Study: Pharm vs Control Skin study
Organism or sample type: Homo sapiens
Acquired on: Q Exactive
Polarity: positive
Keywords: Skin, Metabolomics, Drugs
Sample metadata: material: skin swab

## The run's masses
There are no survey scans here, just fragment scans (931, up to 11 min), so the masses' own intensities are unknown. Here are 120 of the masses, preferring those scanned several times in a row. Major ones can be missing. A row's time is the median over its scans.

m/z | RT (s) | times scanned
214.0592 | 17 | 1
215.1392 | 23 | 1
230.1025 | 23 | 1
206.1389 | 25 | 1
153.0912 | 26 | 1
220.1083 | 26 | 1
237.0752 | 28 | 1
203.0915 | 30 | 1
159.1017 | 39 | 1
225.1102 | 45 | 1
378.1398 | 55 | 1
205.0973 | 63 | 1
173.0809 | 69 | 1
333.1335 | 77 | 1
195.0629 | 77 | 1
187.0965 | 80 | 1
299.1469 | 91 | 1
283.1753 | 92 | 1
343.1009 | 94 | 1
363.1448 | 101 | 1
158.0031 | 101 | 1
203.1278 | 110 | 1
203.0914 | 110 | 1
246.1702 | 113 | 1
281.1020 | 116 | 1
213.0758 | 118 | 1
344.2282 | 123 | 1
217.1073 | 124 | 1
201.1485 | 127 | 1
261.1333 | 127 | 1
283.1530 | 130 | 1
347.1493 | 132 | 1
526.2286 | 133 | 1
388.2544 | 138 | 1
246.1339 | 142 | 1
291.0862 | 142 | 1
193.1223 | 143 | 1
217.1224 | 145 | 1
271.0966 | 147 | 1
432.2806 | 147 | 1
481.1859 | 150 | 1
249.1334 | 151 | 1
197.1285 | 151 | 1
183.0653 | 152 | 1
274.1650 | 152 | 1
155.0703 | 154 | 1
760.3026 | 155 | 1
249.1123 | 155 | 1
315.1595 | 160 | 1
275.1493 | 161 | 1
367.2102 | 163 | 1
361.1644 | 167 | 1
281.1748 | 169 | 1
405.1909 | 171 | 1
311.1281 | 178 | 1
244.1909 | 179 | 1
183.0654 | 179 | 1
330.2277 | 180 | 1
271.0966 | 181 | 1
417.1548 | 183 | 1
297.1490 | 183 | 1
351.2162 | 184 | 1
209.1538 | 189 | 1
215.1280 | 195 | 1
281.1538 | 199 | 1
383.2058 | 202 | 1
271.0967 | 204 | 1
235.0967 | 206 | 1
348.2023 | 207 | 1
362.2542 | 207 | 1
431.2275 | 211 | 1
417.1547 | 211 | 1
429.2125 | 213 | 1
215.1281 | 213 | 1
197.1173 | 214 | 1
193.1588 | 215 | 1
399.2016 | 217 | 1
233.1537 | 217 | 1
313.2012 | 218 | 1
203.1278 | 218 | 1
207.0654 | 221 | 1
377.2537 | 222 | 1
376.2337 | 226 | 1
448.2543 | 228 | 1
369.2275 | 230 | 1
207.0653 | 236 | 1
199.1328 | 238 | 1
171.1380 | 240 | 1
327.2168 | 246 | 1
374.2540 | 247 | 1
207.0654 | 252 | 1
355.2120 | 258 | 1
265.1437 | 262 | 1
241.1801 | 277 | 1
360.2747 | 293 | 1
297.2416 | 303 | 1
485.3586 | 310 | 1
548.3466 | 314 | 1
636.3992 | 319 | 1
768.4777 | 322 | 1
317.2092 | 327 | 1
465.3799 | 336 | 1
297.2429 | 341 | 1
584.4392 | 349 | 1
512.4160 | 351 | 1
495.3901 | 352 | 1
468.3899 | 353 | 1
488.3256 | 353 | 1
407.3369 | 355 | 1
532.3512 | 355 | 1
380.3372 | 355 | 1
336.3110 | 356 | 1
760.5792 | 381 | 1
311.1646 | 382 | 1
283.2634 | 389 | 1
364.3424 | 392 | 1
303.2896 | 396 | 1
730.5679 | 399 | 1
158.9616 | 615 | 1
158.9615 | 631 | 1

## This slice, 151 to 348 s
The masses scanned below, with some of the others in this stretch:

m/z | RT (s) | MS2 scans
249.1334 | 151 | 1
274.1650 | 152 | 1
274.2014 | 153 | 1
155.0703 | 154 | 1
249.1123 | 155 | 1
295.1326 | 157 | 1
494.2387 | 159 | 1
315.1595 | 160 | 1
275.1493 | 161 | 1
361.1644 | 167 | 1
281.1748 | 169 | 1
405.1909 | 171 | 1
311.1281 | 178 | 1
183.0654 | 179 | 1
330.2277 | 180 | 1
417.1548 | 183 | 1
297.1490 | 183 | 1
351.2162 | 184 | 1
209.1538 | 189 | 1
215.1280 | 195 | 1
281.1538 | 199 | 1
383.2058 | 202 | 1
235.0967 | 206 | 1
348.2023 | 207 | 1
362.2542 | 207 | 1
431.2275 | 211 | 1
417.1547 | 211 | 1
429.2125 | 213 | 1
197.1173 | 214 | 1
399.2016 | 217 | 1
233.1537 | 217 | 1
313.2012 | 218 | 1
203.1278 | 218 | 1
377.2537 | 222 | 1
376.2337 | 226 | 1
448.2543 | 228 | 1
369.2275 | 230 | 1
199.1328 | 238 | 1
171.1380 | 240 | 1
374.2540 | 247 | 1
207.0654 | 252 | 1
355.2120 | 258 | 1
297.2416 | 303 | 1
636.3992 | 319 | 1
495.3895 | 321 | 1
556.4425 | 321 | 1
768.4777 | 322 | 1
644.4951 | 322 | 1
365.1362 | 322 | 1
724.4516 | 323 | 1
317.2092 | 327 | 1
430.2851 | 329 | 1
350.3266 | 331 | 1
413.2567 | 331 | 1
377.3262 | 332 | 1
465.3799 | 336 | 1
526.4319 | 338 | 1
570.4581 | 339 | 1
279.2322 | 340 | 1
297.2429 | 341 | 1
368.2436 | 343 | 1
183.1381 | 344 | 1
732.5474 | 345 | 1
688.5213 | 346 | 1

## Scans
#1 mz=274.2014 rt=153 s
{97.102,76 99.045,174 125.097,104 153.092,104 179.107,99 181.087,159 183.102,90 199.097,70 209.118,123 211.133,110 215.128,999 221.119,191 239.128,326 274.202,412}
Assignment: C14H28NO4+; most likely C14H28NO4 as [M]+. No structure assigned. Confidence 0.78.
Peak assignments:
- 97.102 C7H13+
- 99.045 C5H7O2+
- 125.097 C8H13O+
- 179.107 C11H15O2+
- 211.133 C12H19O3+
- 215.128 C11H19O4+
- 274.202 precursor
Structure candidates for C14H28NO4 [M]+, most likely first:
- 2-(8-carboxyoctanoyloxy)ethyl-trimethylazanium, C[N+](C)(C)CCOC(=O)CCCCCCCC(=O)O (in silico), p=0.15
- 2-(8-methoxy-8-oxooctanoyl)oxyethyl-trimethylazanium, COC(=O)CCCCCCC(=O)OCC[N+](C)(C)C, p=0.03
- other, p=0.82

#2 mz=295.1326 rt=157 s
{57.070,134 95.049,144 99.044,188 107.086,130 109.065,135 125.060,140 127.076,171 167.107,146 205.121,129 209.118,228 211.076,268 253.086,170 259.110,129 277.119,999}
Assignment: C19H19O3+; most likely C19H18O3 as [M+H]+. No structure assigned. A better scan would help confirm this. Confidence 0.70.
Peak assignments:
- 57.070 C4H9+
- 95.049 C6H7O+
- 99.044 C5H7O2+
- 107.086 C8H11+
- 109.065 C7H9O+
- 125.060 C7H9O2+
- 127.076 C7H11O2+
- 211.076 C14H11O2+
- 253.086 C16H13O3+

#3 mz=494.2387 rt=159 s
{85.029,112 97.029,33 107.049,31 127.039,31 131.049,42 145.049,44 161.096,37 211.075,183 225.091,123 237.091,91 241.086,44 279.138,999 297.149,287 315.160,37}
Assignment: C25H36NO9+; most likely C25H32O9 as [M+NH4]+. No structure assigned. Some main peaks are unassigned, so the spectrum may be mixed.

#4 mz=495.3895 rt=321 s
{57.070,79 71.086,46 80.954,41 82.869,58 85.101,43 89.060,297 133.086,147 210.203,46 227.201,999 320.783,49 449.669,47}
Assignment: C26H55O8+; most likely C26H54O8 as [M+H]+. No structure assigned. Confidence 0.88. Class: Organooxygen compounds.
Peak assignments:
- 57.070 C4H9+
- 71.086 C5H11+
- 85.101 C6H13+
- 89.060 C4H9O2+
- 133.086 C6H13O3+
- 227.201 C14H27O2+

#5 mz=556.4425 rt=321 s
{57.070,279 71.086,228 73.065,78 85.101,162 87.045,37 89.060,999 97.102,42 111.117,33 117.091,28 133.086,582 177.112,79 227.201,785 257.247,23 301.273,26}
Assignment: Likely Octaethylene glycol monododecyl ether, CCCCCCCCCCCCOCCOCCOCCOCCOCCOCCOCCOCCO or a close isomer (C28H58O9, [M+NH4]+). Confidence 0.72. Class: Organooxygen compounds.
Peak assignments:
- 57.070 C4H9+
- 71.086 C5H11+
- 73.065 C4H9O+
- 85.101 C6H13+
- 89.060 C4H9O2+
- 97.102 C7H13+
- 133.086 C6H13O3+
- 177.112 C8H17O4+
- 227.201 C14H27O2+

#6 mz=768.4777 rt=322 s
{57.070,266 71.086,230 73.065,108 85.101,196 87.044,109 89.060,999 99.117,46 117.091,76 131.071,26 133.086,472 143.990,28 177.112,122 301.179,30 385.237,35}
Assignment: Tentative composition C34H74NO15S+. Confidence 0.58.
Peak assignments:
- 57.070 C4H9+
- 71.086 C5H11+
- 73.065 C4H9O+
- 85.101 C6H13+
- 87.044 C4H7O2+
- 89.060 C4H9O2+
- 99.117 C7H15+
- 117.091 C6H13O2+
- 133.086 C6H13O3+
- 177.112 C8H17O4+
Structure candidates for C34H70O15S [M+NH4]+, most likely first:
- CCCCCCCCCCCCOCCOCCOCCOCCOCCOCCOCCOCCOCCOCCOCCOS(=O)(=O)O, p=0.49
- other, p=0.51

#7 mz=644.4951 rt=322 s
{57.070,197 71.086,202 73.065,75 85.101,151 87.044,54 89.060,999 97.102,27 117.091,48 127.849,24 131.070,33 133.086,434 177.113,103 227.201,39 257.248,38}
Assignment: [M+NH4]+ of C32H66O11; a weak lead is CCCCCCCCCCCCOCCOCCOCCOCCOCCOCCOCCOCCOCCOCCO or something close to it. Confidence 0.53. Class: Organooxygen compounds.
Peak assignments:
- 57.070 C4H9+
- 71.086 C5H11+
- 73.065 C4H9O+
- 85.101 C6H13+
- 87.044 C4H7O2+
- 89.060 C4H9O2+
- 117.091 C6H13O2+
- 133.086 C6H13O3+
- 177.113 C8H17O4+

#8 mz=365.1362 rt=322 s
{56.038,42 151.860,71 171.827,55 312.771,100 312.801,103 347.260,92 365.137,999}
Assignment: Tentative composition C20H22NaO5+. This ion alone may not settle the call.

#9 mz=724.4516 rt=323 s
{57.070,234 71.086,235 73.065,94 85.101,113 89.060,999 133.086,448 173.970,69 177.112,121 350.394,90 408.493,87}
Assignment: [M+NH4]+ of C32H66O14S; a weak lead is CCCCCCCCCCCCOCCOCCOCCOCCOCCOCCOCCOCCOCCOCCOS(=O)(=O)O or something close to it. Confidence 0.60. Class: Organic sulfuric acids and derivatives.
Peak assignments:
- 57.070 C4H9+
- 71.086 C5H11+
- 73.065 C4H9O+
- 85.101 C6H13+
- 89.060 C4H9O2+
- 133.086 C6H13O3+
- 173.970 CH4NO7S+
- 177.112 C8H17O4+

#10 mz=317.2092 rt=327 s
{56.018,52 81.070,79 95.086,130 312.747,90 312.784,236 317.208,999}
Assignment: Ion formula C18H30NaO3+; adduct and structure open. This ion alone may not settle the call.

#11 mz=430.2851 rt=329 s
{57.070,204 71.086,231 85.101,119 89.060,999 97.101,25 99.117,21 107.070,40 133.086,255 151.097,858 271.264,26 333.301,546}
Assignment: Likely 2-[2-(2-tridecoxyethoxy)ethoxy]ethyl hydrogen sulfate, CCCCCCCCCCCCCOCCOCCOCCOS(=O)(=O)O or a close isomer (C19H40O7S, [M+NH4]+). Confidence 0.71. Class: Organic sulfuric acids and derivatives.
Peak assignments:
- 57.070 C4H9+
- 71.086 C5H11+
- 85.101 C6H13+
- 89.060 C4H9O2+
- 107.070 C4H11O3+
- 133.086 C6H13O3+
- 151.097 C6H15O4+
- 333.301 C19H41O4+

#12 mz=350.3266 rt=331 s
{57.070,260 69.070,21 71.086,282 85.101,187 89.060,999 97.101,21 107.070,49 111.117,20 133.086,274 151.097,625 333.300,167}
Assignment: [M+NH4]+ of C19H40O4; a weak lead is 2-[2-(2-tridecoxyethoxy)ethoxy]ethanol, CCCCCCCCCCCCCOCCOCCOCCO or something close to it. Confidence 0.58. Class: Organooxygen compounds.
Peak assignments:
- 57.070 C4H9+
- 71.086 C5H11+
- 85.101 C6H13+
- 107.070 C4H11O3+
- 151.097 C6H15O4+
- 333.300 C19H41O4+

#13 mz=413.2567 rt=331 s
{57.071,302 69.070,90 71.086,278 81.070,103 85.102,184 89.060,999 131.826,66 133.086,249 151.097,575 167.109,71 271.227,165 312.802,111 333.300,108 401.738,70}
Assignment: [M+H]+ of C19H40O7S; a weak lead is 2-[2-(2-tridecoxyethoxy)ethoxy]ethyl hydrogen sulfate, CCCCCCCCCCCCCOCCOCCOCCOS(=O)(=O)O or something close to it. Confidence 0.66. Class: Organic sulfuric acids and derivatives.
Peak assignments:
- 57.071 C4H9+
- 69.070 C5H9+
- 71.086 C5H11+
- 81.070 C6H9+
- 85.102 C6H13+
- 89.060 C4H9O2+
- 133.086 C6H13O3+
- 151.097 C6H15O4+
- 271.227 C16H31O3+
- 333.300 C19H41O4+

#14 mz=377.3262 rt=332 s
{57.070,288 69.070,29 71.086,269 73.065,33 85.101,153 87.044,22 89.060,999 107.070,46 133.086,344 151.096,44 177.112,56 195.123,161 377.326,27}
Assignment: [M+H]+ of C21H44O5; a weak lead is 2-[2-[2-(2-tridecoxyethoxy)ethoxy]ethoxy]ethanol, CCCCCCCCCCCCCOCCOCCOCCOCCO or something close to it. Confidence 0.58. Class: Organooxygen compounds.
Peak assignments:
- 57.070 C4H9+
- 71.086 C5H11+
- 85.101 C6H13+
- 107.070 C4H11O3+
- 151.096 C6H15O4+
- 195.123 C8H19O5+
- 377.326 precursor

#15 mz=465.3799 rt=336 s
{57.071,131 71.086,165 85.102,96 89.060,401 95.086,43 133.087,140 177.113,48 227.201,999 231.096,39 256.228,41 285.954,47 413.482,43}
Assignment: Tentative composition C25H53O7+. A better scan would help confirm this. Confidence 0.68.
Peak assignments:
- 57.071 C4H9+
- 71.086 C5H11+
- 85.102 C6H13+
- 95.086 C7H11+
- 227.201 C14H27O2+
Structure candidates for C25H52O7 [M+H]+, most likely first:
- CCCCCCCCCCCCCOCCOCCOCCOCCOCCOCCO, p=0.25
- CC(C)CCCCCCCCCCOCCOCCOCCOCCOCCOCCO, p=0.08
- other, p=0.67

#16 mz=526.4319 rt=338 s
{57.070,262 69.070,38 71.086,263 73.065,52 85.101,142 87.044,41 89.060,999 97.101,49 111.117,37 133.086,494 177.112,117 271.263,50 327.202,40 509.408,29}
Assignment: [M+NH4]+ of C27H56O8; a weak lead is CCCCCCCCCCCCCOCCOCCOCCOCCOCCOCCOCCO or something close to it. Confidence 0.69. Class: Organooxygen compounds.
Peak assignments:
- 57.070 C4H9+
- 71.086 C5H11+
- 73.065 C4H9O+
- 85.101 C6H13+
- 87.044 C4H7O2+
- 97.101 C7H13+
- 271.263 C17H35O2+
- 327.202 C14H31O8+

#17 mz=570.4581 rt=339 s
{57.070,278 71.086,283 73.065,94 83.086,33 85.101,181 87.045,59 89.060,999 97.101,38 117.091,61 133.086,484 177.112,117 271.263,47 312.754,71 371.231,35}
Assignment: [M+NH4]+ of C29H60O9; a weak lead is CCCCCCCCCCCCCOCCOCCOCCOCCOCCOCCOCCOCCO or something close to it. Confidence 0.52. Class: Organooxygen compounds.
Peak assignments:
- 57.070 C4H9+
- 71.086 C5H11+
- 73.065 C4H9O+
- 85.101 C6H13+
- 87.045 C4H7O2+
- 89.060 C4H9O2+
- 117.091 C6H13O2+
- 133.086 C6H13O3+
- 177.112 C8H17O4+
- 271.263 C17H35O2+
Structure candidates for C29H60O9 [M+NH4]+, most likely first:
- CCCCCCCCCCCCCOCCOCCOCCOCCOCCOCCOCCOCCO, p=0.41
- CC(C)CCCCCCCCCCOCCOCCOCCOCCOCCOCCOCCOCCO, p=0.10
- other, p=0.49

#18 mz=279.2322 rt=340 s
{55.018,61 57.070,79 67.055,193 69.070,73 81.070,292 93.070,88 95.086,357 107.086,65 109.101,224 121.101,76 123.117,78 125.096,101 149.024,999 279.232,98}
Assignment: Ion formula C18H31O2+; adduct and structure open. Confidence 1.00. Class: Fatty Acyls.
Peak assignments:
- 55.018 C3H3O+
- 57.070 C4H9+
- 67.055 C5H7+
- 69.070 C5H9+
- 81.070 C6H9+
- 93.070 C7H9+
- 95.086 C7H11+
- 107.086 C8H11+
- 109.101 C8H13+
- 121.101 C9H13+
- 123.117 C9H15+
- 125.096 C8H13O+
- 279.232 precursor

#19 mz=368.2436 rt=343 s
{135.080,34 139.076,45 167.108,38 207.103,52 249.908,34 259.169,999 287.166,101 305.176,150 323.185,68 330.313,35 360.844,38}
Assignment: C20H34NO5+; most likely C20H30O5 as [M+NH4]+. No structure assigned. Confidence 0.90.
Peak assignments:
- 139.076 C8H11O2+
- 259.169 C17H23O2+
- 305.176 C18H25O4+
- 323.185 C18H27O5+

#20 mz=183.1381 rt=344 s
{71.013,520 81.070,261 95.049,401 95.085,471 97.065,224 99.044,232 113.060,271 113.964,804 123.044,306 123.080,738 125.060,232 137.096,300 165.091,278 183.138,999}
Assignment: C11H19O2+; most likely C11H18O2 as [M+H]+. No structure assigned. Confidence 0.75.
Peak assignments:
- 71.013 C3H3O2+
- 81.070 C6H9+
- 95.049 C6H7O+
- 95.085 C7H11+
- 97.065 C6H9O+
- 99.044 C5H7O2+
- 113.060 C6H9O2+
- 123.080 C8H11O+
- 125.060 C7H9O2+
- 137.096 C9H13O+
- 183.138 precursor

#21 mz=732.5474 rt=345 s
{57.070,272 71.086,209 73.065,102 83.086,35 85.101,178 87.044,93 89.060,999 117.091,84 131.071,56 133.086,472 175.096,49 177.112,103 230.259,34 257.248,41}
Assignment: C36H78NO13+; most likely C36H74O13 as [M+NH4]+. No structure assigned. Confidence 0.90. Class: Organooxygen compounds.
Peak assignments:
- 57.070 C4H9+
- 71.086 C5H11+
- 73.065 C4H9O+
- 85.101 C6H13+
- 87.044 C4H7O2+
- 89.060 C4H9O2+
- 117.091 C6H13O2+
- 131.071 C6H11O3+
- 133.086 C6H13O3+
- 175.096 C8H15O4+
- 177.112 C8H17O4+
- 257.248 C16H33O2+
Structure candidates for C36H74O13 [M+NH4]+, most likely first:
- CCCCCCCCCCCCOCCOCCOCCOCCOCCOCCOCCOCCOCCOCCOCCOCCO, p=0.46
- other, p=0.54

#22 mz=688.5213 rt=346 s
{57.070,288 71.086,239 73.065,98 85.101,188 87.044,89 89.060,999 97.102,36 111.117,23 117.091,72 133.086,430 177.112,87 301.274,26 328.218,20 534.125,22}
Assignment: [M+NH4]+ of C34H70O12; a weak lead is CCCCCCCCCCCCOCCOCCOCCOCCOCCOCCOCCOCCOCCOCCOCCO or something close to it. Confidence 0.57. Class: Organooxygen compounds.
Peak assignments:
- 57.070 C4H9+
- 71.086 C5H11+
- 73.065 C4H9O+
- 85.101 C6H13+
- 87.044 C4H7O2+
- 89.060 C4H9O2+
- 117.091 C6H13O2+
- 133.086 C6H13O3+
- 177.112 C8H17O4+

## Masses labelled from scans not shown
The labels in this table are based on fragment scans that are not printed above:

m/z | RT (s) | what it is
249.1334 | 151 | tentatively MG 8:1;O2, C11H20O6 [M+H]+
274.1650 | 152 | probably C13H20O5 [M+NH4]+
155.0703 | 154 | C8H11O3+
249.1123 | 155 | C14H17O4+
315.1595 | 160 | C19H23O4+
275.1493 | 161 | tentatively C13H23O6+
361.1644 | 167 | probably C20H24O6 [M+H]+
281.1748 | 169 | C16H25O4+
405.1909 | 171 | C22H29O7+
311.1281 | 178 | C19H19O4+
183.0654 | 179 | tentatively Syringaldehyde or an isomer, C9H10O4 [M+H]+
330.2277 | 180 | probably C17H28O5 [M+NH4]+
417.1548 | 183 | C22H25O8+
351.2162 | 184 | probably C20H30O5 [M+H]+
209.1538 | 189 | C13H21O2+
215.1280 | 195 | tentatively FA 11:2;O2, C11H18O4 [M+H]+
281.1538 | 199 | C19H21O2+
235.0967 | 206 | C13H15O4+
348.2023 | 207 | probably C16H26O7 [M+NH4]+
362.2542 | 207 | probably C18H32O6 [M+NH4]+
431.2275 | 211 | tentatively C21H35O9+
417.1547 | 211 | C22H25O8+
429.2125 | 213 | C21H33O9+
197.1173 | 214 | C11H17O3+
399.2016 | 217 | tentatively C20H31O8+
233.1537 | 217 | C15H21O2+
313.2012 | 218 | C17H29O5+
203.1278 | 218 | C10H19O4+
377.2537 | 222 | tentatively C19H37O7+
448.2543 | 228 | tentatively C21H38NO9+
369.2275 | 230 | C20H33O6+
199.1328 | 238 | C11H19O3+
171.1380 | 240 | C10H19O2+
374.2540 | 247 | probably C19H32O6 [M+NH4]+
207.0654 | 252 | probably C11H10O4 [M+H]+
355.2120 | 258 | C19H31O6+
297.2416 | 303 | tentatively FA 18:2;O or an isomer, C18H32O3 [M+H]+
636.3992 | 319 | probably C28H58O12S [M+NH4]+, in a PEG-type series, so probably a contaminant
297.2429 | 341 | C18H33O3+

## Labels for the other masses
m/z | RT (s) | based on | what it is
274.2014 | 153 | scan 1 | probably C14H28NO4 [M]+
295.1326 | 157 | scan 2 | probably C19H18O3 [M+H]+
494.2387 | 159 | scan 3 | probably C25H32O9 [M+NH4]+ (the spectrum may be mixed)
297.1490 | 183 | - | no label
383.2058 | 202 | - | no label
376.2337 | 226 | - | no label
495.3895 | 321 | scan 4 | probably C26H54O8 [M+H]+, in a PEG-type series, so probably a contaminant
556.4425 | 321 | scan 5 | likely Octaethylene glycol monododecyl ether or an isomer, C28H58O9 [M+NH4]+, usually a lab contaminant
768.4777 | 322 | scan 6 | tentatively C34H74NO15S+
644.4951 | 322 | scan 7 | tentatively CCCCCCCCCCCCOCCOCCOCCOCCOCCOCCOCCOCCOCCOCCO or an isomer, C32H66O11 [M+NH4]+, usually a lab contaminant
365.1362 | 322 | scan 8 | tentatively C20H22NaO5+
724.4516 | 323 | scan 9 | tentatively CCCCCCCCCCCCOCCOCCOCCOCCOCCOCCOCCOCCOCCOCCOS(=O)(=O)O or an isomer, C32H66O14S [M+NH4]+, usually a lab contaminant
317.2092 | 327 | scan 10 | probably C18H30NaO3+
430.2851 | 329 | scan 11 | likely 2-[2-(2-tridecoxyethoxy)ethoxy]ethyl hydrogen sulfate or an isomer, C19H40O7S [M+NH4]+, usually a lab contaminant
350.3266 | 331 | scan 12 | tentatively 2-[2-(2-tridecoxyethoxy)ethoxy]ethanol or an isomer, C19H40O4 [M+NH4]+, usually a lab contaminant
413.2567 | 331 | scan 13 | tentatively 2-[2-(2-tridecoxyethoxy)ethoxy]ethyl hydrogen sulfate or an isomer, C19H40O7S [M+H]+, usually a lab contaminant
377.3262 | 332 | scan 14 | tentatively 2-[2-[2-(2-tridecoxyethoxy)ethoxy]ethoxy]ethanol or an isomer, C21H44O5 [M+H]+, usually a lab contaminant
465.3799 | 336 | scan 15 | tentatively C25H53O7+
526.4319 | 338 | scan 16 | tentatively CCCCCCCCCCCCCOCCOCCOCCOCCOCCOCCOCCO or an isomer, C27H56O8 [M+NH4]+, usually a lab contaminant
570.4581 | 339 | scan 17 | tentatively CCCCCCCCCCCCCOCCOCCOCCOCCOCCOCCOCCOCCO or an isomer, C29H60O9 [M+NH4]+, usually a lab contaminant
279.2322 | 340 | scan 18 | C18H31O2+
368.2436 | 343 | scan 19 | probably C20H30O5 [M+NH4]+
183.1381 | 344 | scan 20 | probably C11H18O2 [M+H]+
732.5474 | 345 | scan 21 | probably C36H74O13 [M+NH4]+
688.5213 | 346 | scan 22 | tentatively CCCCCCCCCCCCOCCOCCOCCOCCOCCOCCOCCOCCOCCOCCOCCO or an isomer, C34H70O12 [M+NH4]+, usually a lab contaminant